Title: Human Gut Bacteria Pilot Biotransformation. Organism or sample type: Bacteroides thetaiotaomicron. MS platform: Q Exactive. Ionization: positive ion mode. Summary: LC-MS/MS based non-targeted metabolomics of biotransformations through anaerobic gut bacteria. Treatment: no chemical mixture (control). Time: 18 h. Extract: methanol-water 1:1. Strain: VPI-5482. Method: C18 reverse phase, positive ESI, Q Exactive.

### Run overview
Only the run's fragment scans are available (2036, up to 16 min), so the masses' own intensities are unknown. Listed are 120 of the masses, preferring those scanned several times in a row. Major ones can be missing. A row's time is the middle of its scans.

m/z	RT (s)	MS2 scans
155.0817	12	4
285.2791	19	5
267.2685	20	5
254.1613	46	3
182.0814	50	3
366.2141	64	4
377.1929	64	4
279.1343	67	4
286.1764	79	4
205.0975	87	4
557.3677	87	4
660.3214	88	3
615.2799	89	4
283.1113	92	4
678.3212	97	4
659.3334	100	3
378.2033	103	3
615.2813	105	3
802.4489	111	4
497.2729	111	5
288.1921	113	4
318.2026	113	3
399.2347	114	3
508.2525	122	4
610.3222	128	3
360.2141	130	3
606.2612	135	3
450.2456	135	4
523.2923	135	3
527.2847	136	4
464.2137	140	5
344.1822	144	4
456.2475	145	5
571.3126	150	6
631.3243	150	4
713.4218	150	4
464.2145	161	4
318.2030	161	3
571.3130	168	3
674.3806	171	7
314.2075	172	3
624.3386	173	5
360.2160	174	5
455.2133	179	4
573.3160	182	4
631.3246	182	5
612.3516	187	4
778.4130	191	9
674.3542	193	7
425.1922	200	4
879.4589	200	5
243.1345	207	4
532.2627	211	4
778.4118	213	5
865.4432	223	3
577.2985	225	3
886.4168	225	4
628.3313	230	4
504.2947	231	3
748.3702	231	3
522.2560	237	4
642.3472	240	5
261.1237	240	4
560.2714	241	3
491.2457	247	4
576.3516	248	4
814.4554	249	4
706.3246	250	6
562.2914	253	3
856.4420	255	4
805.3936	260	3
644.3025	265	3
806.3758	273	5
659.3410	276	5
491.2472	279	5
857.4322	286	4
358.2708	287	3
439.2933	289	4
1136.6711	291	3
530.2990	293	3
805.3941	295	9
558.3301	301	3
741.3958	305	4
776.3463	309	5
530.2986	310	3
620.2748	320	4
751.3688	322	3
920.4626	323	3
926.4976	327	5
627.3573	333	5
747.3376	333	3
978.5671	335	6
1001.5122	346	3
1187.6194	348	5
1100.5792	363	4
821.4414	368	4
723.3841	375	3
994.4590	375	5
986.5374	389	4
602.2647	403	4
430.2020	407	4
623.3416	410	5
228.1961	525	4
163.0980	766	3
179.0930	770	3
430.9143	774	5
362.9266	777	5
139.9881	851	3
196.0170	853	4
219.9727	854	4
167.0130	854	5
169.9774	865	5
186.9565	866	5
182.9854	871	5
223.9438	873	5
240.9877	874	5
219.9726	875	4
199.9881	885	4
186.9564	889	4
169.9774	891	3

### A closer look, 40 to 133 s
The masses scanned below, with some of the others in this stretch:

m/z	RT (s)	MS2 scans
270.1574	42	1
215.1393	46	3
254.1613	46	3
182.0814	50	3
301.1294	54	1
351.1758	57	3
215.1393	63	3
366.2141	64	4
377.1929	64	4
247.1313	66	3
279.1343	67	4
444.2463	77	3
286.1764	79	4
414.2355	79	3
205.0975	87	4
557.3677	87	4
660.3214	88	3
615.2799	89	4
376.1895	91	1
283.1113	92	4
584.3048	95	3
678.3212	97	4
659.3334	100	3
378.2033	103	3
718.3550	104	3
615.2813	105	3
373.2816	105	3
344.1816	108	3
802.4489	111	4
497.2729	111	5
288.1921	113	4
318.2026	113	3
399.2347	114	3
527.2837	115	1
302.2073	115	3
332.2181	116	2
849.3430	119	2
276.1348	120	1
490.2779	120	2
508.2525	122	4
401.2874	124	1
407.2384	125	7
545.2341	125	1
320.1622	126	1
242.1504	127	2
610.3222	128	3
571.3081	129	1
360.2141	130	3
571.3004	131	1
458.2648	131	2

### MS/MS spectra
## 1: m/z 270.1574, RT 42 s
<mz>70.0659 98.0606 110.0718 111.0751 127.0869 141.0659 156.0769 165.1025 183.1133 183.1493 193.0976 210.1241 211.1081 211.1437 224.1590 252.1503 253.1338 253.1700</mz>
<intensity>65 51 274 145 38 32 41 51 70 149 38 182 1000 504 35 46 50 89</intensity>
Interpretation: Formula candidates: C11H20N5O3+, score 0.67. The first would be C11H19N5O3 as [M+H]+. Under C11H20N5O3+: fragment formulas: 211.1081 C10H15N2O3+, 210.1241 C10H16N3O2+, 183.1493 C10H19N2O+, 183.1133 C9H15N2O2+, 165.1025 C9H13N2O+, 156.0769 C6H10N3O2+, 110.0718 C5H8N3+, 98.0606 C5H8NO+, 70.0659 C4H8N+. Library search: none.

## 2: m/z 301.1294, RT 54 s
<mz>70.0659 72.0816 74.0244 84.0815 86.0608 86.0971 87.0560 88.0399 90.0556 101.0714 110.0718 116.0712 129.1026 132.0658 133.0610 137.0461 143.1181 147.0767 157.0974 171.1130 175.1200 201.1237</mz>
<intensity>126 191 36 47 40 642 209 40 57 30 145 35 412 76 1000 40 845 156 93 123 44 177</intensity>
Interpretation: Fragments with one fitting formula: 157.0974 C7H13N2O2+, 147.0767 C5H11N2O3+, 143.1181 C7H15N2O+, 132.0658 C5H10NO3+, 129.1026 C6H13N2O+, 110.0718 C5H8N3+, 90.0556 C3H8NO2+, 87.0560 C3H7N2O+, 86.0971 C5H12N+, 72.0816 C4H10N+, 70.0659 C4H8N+. Often a marker: 86.0971 (leucine or isoleucine immonium); isomers are possible. Formula candidates: C15H17N4O3+, score 0.30. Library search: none.

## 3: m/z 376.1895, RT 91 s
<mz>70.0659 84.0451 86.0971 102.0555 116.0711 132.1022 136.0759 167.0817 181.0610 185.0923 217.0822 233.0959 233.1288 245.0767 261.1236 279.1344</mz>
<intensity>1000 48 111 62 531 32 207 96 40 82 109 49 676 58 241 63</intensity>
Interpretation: [M+H]+ of C19H25N3O5; a weak lead is Pro-Tyr-Pro, O=C(NC(Cc1ccc(O)cc1)C(=O)N1CCCC1C(=O)O)C1CCCN1 or something close to it.
Annotated peaks:
  70.0659: C4H8N+
  84.0451: C4H6NO+
  86.0971: C5H12N+
  102.0555: C4H8NO2+
  116.0711: C5H10NO2+
  136.0759: C8H10NO+
  167.0817: C8H11N2O2+
  185.0923: C8H13N2O3+ (C11H13NO2 lost)
  217.0822: C8H13N2O5+ (C11H13N lost)
  233.0959: C17H13O+
  233.1288: C13H17N2O2+ (C6H9NO3 lost)
  261.1236: C14H17N2O3+ (C5H9NO2 lost)
  279.1344: C14H19N2O4+ (C5H7NO lost)

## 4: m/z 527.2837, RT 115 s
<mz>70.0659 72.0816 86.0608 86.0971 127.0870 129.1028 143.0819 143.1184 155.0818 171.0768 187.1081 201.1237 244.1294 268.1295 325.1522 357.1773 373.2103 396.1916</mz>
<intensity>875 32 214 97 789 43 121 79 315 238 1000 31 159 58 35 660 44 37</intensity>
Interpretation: Ion C23H39N6O8+, likely [M+H]+ of C23H38N6O8; structure open.
Annotated peaks:
  70.0659: C4H8N+
  86.0608: C4H8NO+
  86.0971: C5H12N+
  127.0870: C6H11N2O+
  129.1028: C6H13N2O+
  143.0819: C6H11N2O2+
  143.1184: C7H15N2O+
  155.0818: C7H11N2O2+
  171.0768: C7H11N2O3+
  187.1081: C8H15N2O3+
  244.1294: C10H18N3O4+
  268.1295: C12H18N3O4+
  357.1773: C15H25N4O6+ (C8H14N2O2 lost)

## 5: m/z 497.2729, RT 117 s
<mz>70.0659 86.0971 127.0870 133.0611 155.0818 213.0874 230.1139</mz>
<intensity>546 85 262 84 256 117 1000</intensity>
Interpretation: [M+H]+ of C22H36N6O7; a weak lead is CCC(C)C(NC(=O)C1CCCN1C(=O)CN)C(=O)N1CCCC1C(=O)NC(CC(N)=O)C(=O)O or something close to it.
Structure candidates for C22H36N6O7 [M+H]+, most likely first:
  0.20 CCC(C)C(NC(=O)C1CCCN1C(=O)CN)C(=O)N1CCCC1C(=O)NC(CC(N)=O)C(=O)O
  0.06 CC(C)CC(NC(=O)C1CCCN1C(=O)CN)C(=O)N1CCCC1C(=O)NC(CC(N)=O)C(=O)O (in silico)
  0.74 not listed
Annotated peaks:
  70.0659: C4H8N+
  86.0971: C5H12N+
  127.0870: C6H11N2O+
  133.0611: C4H9N2O3+
  155.0818: C7H11N2O2+
  213.0874: C9H13N2O4+
  230.1139: C9H16N3O4+

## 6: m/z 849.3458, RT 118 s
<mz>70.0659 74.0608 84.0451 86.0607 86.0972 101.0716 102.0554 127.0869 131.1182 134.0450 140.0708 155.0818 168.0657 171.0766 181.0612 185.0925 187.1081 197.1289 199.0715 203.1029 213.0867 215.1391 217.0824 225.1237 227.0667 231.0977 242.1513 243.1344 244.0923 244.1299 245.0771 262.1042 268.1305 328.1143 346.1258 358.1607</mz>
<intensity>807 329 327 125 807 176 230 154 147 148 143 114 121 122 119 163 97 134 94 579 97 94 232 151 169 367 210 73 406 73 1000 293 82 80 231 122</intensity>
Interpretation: Tentative composition C33H53N8O18+. A better scan would help confirm this.
Annotated peaks:
  70.0659: C4H8N+
  74.0608: C3H8NO+
  84.0451: C4H6NO+
  86.0607: C4H8NO+
  86.0972: C5H12N+
  101.0716: C4H9N2O+
  102.0554: C4H8NO2+
  127.0869: C6H11N2O+
  131.1182: C6H15N2O+
  134.0450: C4H8NO4+
  140.0708: C7H10NO2+
  155.0818: C7H11N2O2+
  168.0657: C8H10NO3+
  171.0766: C7H11N2O3+
  181.0612: C8H9N2O3+
  185.0925: C8H13N2O3+
  187.1081: C8H15N2O3+
  197.1289: C10H17N2O2+
  199.0715: C8H11N2O4+
  203.1029: C8H15N2O4+
  213.0867: C9H13N2O4+
  215.1391: C10H19N2O3+
  217.0824: C8H13N2O5+
  225.1237: C11H17N2O3+
  227.0667: C9H11N2O5+
  231.0977: C9H15N2O5+
  242.1513: C11H20N3O3+
  243.1344: C11H19N2O4+
  244.0923: C7H12N6O4+•
  244.1299: C10H18N3O4+
  245.0771: C9H13N2O6+
  262.1042: C9H16N3O6+

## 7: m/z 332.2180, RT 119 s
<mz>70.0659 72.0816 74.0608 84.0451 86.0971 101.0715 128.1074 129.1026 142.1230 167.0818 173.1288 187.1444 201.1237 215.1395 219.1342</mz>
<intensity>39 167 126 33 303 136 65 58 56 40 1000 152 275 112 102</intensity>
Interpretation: Ion C15H30N3O5+, likely [M+H]+ of C15H29N3O5; structure open.
Structure candidates for C15H29N3O5 [M+H]+, most likely first:
  0.20 Thr-Val-Leu, CC(C)CC(NC(=O)C(NC(=O)C(N)C(C)O)C(C)C)C(=O)O
  0.14 Thr-Val-Ile, CCC(C)C(NC(=O)C(NC(=O)C(N)C(C)O)C(C)C)C(=O)O
  0.66 not listed
Annotated peaks:
  72.0816: C4H10N+
  74.0608: C3H8NO+
  86.0971: C5H12N+
  101.0715: C4H9N2O+
  128.1074: C7H14NO+
  129.1026: C6H13N2O+
  142.1230: C8H16NO+ (C7H14N2O4 lost)
  173.1288: C8H17N2O2+ (C7H13NO3 lost)
  187.1444: C9H19N2O2+ (C6H11NO3 lost)
  201.1237: C9H17N2O3+ (C6H13NO2 lost)
  215.1395: C10H19N2O3+ (C5H11NO2 lost)
  219.1342: C9H19N2O4+ (C6H11NO lost)

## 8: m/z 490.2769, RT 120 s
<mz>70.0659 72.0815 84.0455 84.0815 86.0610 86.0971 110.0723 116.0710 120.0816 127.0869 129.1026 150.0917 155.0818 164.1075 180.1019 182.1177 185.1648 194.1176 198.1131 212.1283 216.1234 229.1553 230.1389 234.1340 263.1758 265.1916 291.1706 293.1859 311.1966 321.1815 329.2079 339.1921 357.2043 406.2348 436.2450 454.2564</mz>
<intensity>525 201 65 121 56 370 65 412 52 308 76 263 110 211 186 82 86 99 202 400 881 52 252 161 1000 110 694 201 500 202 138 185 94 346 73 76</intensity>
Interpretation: Fragments with one fitting formula: 164.1075 C10H14NO+, 155.0818 C7H11N2O2+, 150.0917 C9H12NO+, 129.1026 C6H13N2O+, 127.0869 C6H11N2O+, 120.0816 C8H10N+, 116.0710 C5H10NO2+, 86.0971 C5H12N+, 84.0815 C5H10N+, 72.0815 C4H10N+, 70.0659 C4H8N+. Often a marker: 86.0971 (leucine or isoleucine immonium), 70.0659 (proline immonium); isomers are possible. Formula candidates: C22H40N3O9+, score 0.27. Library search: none.

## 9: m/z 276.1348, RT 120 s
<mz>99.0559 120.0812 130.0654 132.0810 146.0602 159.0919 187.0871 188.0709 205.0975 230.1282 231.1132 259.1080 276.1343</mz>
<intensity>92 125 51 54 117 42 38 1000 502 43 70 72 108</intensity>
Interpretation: [M+H]+ of C14H17N3O3; a weak lead is Alanyl-tryptophan, CC(N)C(=O)NC(Cc1c[nH]c2ccccc12)C(=O)O or something close to it. Class: Carboxylic acids and derivatives.
Annotated peaks:
  99.0559: C4H7N2O+ (C10H11NO2 lost)
  120.0812: C8H10N+ (C6H8N2O3 lost)
  130.0654: C9H8N+ (C5H10N2O3 lost)
  132.0810: C9H10N+ (C5H8N2O3 lost)
  146.0602: C9H8NO+ (C5H10N2O2 lost)
  159.0919: C10H11N2+ (C4H7NO3 lost)
  188.0709: C11H10NO2+ (C3H8N2O lost)
  205.0975: C11H13N2O2+ (C3H5NO lost)
  231.1132: C13H15N2O2+ (CH3NO lost)
  259.1080: C14H15N2O3+ (NH3 lost)
  276.1343: C14H18N3O3+ (precursor)

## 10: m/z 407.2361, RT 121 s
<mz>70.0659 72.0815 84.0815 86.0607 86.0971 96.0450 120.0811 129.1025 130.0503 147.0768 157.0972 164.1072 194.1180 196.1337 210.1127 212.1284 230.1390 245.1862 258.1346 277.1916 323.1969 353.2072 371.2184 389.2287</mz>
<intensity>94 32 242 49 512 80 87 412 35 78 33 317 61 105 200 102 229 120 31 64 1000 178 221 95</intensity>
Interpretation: Fragments with one fitting formula: 164.1072 C10H14NO+, 147.0768 C5H11N2O3+, 129.1025 C6H13N2O+, 120.0811 C8H10N+, 96.0450 C5H6NO+, 86.0971 C5H12N+, 84.0815 C5H10N+, 70.0659 C4H8N+. Often a marker: 86.0971 (leucine or isoleucine immonium), 84.0815 (lysine or pipecolate immonium); isomers are possible. No formula scored well. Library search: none.

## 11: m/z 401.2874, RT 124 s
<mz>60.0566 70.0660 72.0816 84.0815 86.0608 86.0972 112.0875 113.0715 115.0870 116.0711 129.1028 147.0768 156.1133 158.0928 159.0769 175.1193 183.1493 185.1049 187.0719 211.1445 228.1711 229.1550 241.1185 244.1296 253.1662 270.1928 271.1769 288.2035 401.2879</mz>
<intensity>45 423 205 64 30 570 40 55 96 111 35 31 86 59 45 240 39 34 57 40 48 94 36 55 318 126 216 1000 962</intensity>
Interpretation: [M+H]+ of C18H36N6O4; a weak lead is Ile-Arg-Leu, CCC(C)C(N)C(=O)NC(CCCN=C(N)N)C(=O)NC(CC(C)C)C(=O)O or something close to it. Class: Polypeptides.
Annotated peaks:
  70.0660: C4H8N+
  72.0816: C4H10N+
  84.0815: C5H10N+
  86.0972: C5H12N+
  112.0875: C5H10N3+
  113.0715: C5H9N2O+
  115.0870: C5H11N2O+
  116.0711: C5H10NO2+
  156.1133: C7H14N3O+
  158.0928: C6H12N3O2+
  159.0769: C6H11N2O3+
  175.1193: C6H15N4O2+
  187.0719: C7H11N2O4+
  211.1445: C11H19N2O2+ (C7H18N4O2 lost)
  228.1711: C11H22N3O2+ (C7H15N3O2 lost)
  229.1550: C11H21N2O3+ (C7H16N4O lost)
  244.1296: C10H18N3O4+ (C8H19N3 lost)
  253.1662: C12H21N4O2+ (C6H16N2O2 lost)
  270.1928: C12H24N5O2+ (C6H13NO2 lost)
  271.1769: C12H23N4O3+ (C6H14N2O lost)
  288.2035: C12H26N5O3+ (C6H11NO lost)
  401.2879: C18H37N6O4+ (precursor)

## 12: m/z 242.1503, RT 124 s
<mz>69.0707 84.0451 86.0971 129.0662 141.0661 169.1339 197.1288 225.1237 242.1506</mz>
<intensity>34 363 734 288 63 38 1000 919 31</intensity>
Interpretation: [M+H]+ of C11H19N3O3; a weak lead is CC(C)CC1NC(=O)C(CCC(N)=O)NC1=O or something close to it.
Annotated peaks:
  84.0451: C4H6NO+ (C7H14N2O2 lost)
  86.0971: C5H12N+ (C6H8N2O3 lost)
  129.0662: C5H9N2O2+ (C6H11NO lost)
  141.0661: C6H9N2O2+ (C5H11NO lost)
  197.1288: C10H17N2O2+ (CH3NO lost)
  225.1237: C11H17N2O3+ (NH3 lost)
  242.1506: C11H20N3O3+ (precursor)

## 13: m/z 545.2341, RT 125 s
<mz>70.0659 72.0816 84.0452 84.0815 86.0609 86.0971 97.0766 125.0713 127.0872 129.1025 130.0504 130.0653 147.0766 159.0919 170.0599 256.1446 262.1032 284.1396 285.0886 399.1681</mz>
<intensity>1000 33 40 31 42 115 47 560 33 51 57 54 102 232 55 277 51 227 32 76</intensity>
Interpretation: Ion C25H33N6O8+, likely [M+H]+ of C25H32N6O8; structure open. Class: Polypeptides. A better scan would help confirm this.
Structure candidates for C25H32N6O8 [M+H]+, most likely first:
  0.17 NC(=O)CCC(NC(=O)C(CC(=O)O)NC(=O)C(Cc1c[nH]c2ccccc12)NC(=O)C1CCCN1)C(=O)O (in silico)
  0.83 not listed
Annotated peaks:
  70.0659: C4H8N+
  84.0452: C4H6NO+
  86.0609: C4H8NO+
  86.0971: C5H12N+
  97.0766: C5H9N2+
  125.0713: C6H9N2O+
  129.1025: C6H13N2O+
  130.0504: C5H8NO3+
  130.0653: C9H8N+
  147.0766: C5H11N2O3+
  159.0919: C10H11N2+
  170.0599: C11H8NO+
  256.1446: C15H18N3O+
  262.1032: C9H16N3O6+
  284.1396: C16H18N3O2+
  399.1681: C20H23N4O5+ (C5H10N2O3 lost)

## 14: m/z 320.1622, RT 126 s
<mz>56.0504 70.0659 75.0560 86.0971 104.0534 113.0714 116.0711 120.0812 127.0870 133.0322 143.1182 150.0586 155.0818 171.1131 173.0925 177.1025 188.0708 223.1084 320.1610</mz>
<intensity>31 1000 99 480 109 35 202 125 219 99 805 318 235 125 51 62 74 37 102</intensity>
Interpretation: Ion C16H22N3O4+, likely [M+H]+ of C16H21N3O4; structure open.
Structure candidates for C16H21N3O4 [M+H]+, most likely first:
  0.14 Pro-Gly-Phe, O=C(CNC(=O)C1CCCN1)NC(Cc1ccccc1)C(=O)O
  0.08 Phe-Pro-Gly, NC(Cc1ccccc1)C(=O)N1CCCC1C(=O)NCC(=O)O
  0.06 Gly-Pro-Phe, NCC(=O)N1CCCC1C(=O)NC(Cc1ccccc1)C(=O)O
  0.72 not listed
Annotated peaks:
  70.0659: C4H8N+
  75.0560: C2H7N2O+
  86.0971: C5H12N+
  116.0711: C5H10NO2+
  120.0812: C8H10N+
  127.0870: C6H11N2O+ (C10H11NO3 lost)
  143.1182: C7H15N2O+ (C9H7NO3 lost)
  155.0818: C7H11N2O2+ (C9H11NO2 lost)
  171.1131: C8H15N2O2+ (C8H7NO2 lost)
  173.0925: C7H13N2O3+ (C9H9NO lost)
  177.1025: C10H13N2O+ (C6H9NO3 lost)
  188.0708: C11H10NO2+ (C5H12N2O2 lost)
  320.1610: C16H22N3O4+ (precursor)

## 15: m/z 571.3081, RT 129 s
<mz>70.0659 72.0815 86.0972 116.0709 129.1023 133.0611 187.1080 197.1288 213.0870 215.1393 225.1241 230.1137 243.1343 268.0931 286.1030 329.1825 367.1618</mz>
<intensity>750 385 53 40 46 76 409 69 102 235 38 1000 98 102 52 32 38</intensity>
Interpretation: Tentative composition C25H43N6O9+. This spectrum alone may not be enough to confirm it.
Annotated peaks:
  70.0659: C4H8N+
  72.0815: C4H10N+
  86.0972: C5H12N+
  116.0709: C5H10NO2+
  129.1023: C6H13N2O+
  133.0611: C4H9N2O3+
  187.1080: C8H15N2O3+
  197.1288: C10H17N2O2+
  213.0870: C9H13N2O4+
  215.1393: C10H19N2O3+
  230.1137: C9H16N3O4+
  243.1343: C11H19N2O4+
  268.0931: C11H14N3O5+

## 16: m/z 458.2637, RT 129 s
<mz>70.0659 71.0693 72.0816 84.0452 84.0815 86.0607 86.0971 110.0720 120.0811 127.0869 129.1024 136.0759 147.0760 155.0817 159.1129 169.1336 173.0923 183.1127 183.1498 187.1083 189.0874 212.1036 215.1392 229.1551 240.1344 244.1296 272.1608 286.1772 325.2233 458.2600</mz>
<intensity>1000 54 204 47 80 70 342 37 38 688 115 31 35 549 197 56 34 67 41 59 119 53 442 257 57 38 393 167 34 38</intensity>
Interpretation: Fragments with one fitting formula: 155.0817 C7H11N2O2+, 129.1024 C6H13N2O+, 127.0869 C6H11N2O+, 86.0971 C5H12N+, 86.0607 C4H8NO+, 84.0815 C5H10N+, 72.0816 C4H10N+, 70.0659 C4H8N+. Often a marker: 86.0971 (leucine or isoleucine immonium), 70.0659 (proline immonium); isomers are possible. No formula scored well. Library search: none.

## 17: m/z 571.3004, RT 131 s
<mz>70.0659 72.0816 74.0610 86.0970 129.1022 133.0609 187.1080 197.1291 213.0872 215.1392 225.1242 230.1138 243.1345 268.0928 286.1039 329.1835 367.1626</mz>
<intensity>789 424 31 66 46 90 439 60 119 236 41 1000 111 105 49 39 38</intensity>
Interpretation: Fragments with one fitting formula: 86.0970 C5H12N+, 72.0816 C4H10N+, 70.0659 C4H8N+. Often a marker: 70.0659 (proline immonium); isomers are possible. Formula candidates: C29H44N2NaO8+, score 0.12. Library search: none.

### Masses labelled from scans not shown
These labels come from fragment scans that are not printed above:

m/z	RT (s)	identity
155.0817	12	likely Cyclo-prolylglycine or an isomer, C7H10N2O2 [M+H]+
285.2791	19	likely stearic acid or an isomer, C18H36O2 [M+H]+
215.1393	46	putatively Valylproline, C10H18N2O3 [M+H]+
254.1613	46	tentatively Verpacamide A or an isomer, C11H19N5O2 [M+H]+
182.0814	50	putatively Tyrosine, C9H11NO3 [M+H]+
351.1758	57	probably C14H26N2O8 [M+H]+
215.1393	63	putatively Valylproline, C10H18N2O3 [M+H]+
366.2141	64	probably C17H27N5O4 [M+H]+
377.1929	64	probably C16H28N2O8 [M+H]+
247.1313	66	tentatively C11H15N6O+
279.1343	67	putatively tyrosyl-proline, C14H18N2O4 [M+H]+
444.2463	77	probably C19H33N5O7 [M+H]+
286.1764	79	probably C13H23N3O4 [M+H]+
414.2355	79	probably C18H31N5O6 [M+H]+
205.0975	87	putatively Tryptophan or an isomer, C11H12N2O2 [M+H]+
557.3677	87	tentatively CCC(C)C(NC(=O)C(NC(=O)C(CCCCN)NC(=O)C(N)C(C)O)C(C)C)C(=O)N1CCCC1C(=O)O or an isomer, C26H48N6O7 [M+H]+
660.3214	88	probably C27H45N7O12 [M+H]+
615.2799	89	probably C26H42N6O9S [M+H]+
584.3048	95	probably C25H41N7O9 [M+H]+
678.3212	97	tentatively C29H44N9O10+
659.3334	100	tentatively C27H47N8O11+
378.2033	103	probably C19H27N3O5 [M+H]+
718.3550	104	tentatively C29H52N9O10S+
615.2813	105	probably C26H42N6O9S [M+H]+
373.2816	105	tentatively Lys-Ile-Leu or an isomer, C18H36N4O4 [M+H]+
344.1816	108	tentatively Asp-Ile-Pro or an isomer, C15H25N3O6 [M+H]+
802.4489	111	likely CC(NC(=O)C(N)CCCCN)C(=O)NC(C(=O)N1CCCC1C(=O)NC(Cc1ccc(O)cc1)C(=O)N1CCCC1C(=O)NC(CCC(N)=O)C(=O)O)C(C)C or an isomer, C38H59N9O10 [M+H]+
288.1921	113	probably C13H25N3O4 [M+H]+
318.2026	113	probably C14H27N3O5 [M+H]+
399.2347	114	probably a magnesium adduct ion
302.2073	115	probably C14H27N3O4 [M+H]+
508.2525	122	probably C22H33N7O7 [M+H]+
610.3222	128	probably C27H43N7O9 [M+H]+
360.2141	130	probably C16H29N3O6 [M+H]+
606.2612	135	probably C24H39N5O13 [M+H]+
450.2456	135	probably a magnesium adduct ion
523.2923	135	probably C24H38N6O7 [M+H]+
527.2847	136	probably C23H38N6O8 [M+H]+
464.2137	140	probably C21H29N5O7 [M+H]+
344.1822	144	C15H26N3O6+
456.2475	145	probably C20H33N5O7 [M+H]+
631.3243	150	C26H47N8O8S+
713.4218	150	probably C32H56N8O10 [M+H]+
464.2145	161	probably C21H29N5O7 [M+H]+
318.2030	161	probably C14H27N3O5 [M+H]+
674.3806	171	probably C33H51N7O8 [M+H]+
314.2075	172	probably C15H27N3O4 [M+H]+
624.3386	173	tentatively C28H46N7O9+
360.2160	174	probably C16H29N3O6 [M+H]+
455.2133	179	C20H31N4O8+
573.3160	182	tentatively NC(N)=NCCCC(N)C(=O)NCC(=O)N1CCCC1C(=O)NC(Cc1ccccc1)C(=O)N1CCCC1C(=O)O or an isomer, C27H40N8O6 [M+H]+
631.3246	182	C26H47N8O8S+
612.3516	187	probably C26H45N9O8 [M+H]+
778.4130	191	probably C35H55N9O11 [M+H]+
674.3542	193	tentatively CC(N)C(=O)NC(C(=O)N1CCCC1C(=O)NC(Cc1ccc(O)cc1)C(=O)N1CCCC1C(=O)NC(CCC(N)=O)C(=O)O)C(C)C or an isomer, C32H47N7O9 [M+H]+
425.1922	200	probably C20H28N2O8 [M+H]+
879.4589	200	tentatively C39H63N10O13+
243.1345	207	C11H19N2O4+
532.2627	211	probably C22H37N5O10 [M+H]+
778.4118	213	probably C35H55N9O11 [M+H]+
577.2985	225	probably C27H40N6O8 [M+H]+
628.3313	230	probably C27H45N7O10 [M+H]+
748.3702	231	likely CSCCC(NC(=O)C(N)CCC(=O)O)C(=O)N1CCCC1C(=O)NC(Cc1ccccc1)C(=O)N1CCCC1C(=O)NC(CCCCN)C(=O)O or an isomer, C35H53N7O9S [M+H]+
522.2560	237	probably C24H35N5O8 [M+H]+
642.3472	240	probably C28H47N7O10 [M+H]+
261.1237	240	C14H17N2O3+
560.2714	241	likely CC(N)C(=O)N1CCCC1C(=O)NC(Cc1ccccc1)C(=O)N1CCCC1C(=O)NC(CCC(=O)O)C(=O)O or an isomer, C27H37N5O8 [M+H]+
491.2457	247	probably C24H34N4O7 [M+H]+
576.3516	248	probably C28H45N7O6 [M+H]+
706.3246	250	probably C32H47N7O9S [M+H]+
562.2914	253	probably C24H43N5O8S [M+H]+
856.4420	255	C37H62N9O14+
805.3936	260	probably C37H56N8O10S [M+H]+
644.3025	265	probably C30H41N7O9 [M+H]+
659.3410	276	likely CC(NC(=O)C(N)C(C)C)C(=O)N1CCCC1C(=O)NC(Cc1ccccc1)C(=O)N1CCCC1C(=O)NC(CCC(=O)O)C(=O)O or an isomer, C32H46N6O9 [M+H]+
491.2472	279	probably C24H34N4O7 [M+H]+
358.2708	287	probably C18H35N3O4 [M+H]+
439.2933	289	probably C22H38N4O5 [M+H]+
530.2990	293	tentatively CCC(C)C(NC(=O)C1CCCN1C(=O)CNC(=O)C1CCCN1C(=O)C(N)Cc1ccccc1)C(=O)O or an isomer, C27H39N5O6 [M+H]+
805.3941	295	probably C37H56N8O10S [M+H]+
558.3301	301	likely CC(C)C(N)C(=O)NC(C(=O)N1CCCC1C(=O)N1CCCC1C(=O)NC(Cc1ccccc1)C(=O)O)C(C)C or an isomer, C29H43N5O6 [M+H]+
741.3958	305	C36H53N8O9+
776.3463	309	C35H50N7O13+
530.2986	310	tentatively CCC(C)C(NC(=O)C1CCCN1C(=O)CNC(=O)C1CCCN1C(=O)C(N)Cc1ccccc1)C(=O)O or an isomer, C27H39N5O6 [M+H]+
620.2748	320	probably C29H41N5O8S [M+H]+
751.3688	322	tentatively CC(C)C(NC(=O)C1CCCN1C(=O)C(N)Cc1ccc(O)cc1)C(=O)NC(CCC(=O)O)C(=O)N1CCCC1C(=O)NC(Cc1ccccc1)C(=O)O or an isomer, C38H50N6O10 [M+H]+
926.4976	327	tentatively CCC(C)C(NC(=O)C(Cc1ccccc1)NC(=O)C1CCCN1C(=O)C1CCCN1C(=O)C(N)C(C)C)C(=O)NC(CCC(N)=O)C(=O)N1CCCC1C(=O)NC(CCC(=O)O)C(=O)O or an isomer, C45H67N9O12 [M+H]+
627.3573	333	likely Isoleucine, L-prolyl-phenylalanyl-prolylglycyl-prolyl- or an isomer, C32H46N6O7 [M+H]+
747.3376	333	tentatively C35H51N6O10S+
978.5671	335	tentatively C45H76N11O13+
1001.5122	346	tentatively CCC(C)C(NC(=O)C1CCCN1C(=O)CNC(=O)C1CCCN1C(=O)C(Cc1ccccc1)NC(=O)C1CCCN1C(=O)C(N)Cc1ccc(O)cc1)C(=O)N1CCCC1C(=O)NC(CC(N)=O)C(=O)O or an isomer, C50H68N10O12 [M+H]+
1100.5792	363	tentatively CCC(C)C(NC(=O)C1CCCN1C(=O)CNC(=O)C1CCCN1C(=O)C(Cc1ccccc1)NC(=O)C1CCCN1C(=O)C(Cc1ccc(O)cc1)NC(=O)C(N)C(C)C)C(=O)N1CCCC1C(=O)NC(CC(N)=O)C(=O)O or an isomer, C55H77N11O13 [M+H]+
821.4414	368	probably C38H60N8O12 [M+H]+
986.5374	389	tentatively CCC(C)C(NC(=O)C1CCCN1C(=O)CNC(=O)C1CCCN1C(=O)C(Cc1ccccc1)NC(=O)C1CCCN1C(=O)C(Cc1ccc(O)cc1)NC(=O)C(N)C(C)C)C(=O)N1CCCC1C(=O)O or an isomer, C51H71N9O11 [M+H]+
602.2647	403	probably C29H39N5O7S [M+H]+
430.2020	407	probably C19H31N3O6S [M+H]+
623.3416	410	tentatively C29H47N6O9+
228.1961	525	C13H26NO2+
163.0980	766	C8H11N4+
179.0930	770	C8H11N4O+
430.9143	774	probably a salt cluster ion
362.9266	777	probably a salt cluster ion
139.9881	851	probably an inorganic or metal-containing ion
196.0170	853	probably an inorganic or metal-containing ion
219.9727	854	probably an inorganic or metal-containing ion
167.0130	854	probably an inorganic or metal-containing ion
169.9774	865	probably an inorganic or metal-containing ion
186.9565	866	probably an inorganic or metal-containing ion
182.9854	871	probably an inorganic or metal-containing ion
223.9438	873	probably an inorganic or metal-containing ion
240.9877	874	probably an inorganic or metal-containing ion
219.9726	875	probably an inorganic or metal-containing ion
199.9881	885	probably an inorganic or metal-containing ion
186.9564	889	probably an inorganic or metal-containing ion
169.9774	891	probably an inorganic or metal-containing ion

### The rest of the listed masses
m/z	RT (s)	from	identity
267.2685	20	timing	probably [M+H-H2O]+ of the molecule that gives 285.2791 (likely stearic acid or an isomer)
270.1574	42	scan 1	unknown
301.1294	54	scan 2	unknown
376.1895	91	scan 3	tentatively Pro-Tyr-Pro or an isomer, C19H25N3O5 [M+H]+
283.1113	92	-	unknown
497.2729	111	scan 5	tentatively CCC(C)C(NC(=O)C1CCCN1C(=O)CN)C(=O)N1CCCC1C(=O)NC(CC(N)=O)C(=O)O or an isomer, C22H36N6O7 [M+H]+
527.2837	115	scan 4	probably C23H38N6O8 [M+H]+
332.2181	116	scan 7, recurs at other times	probably C15H29N3O5 [M+H]+ (perhaps background, or a peak's tail)
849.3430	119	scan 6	tentatively C33H53N8O18+
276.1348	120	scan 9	tentatively Alanyl-tryptophan or an isomer, C14H17N3O3 [M+H]+
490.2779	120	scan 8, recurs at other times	unknown (perhaps background, or a peak's tail)
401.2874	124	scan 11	tentatively Ile-Arg-Leu or an isomer, C18H36N6O4 [M+H]+
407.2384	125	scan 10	unknown
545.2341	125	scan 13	probably C25H32N6O8 [M+H]+
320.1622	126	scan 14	probably C16H21N3O4 [M+H]+
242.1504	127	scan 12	tentatively CC(C)CC1NC(=O)C(CCC(N)=O)NC1=O or an isomer, C11H19N3O3 [M+H]+
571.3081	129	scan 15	tentatively C25H43N6O9+
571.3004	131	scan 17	unknown
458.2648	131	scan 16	unknown
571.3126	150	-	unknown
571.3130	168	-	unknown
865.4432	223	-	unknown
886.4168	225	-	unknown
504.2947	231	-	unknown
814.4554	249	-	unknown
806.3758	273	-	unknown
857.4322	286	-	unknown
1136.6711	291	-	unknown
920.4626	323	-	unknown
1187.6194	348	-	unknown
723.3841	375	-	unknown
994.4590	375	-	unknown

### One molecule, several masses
- At 19 s, 2 masses probably come from one molecule, likely stearic acid or an isomer (C18H36O2): 285.2791 [M+H]+ and 267.2685 [M+H-H2O]+.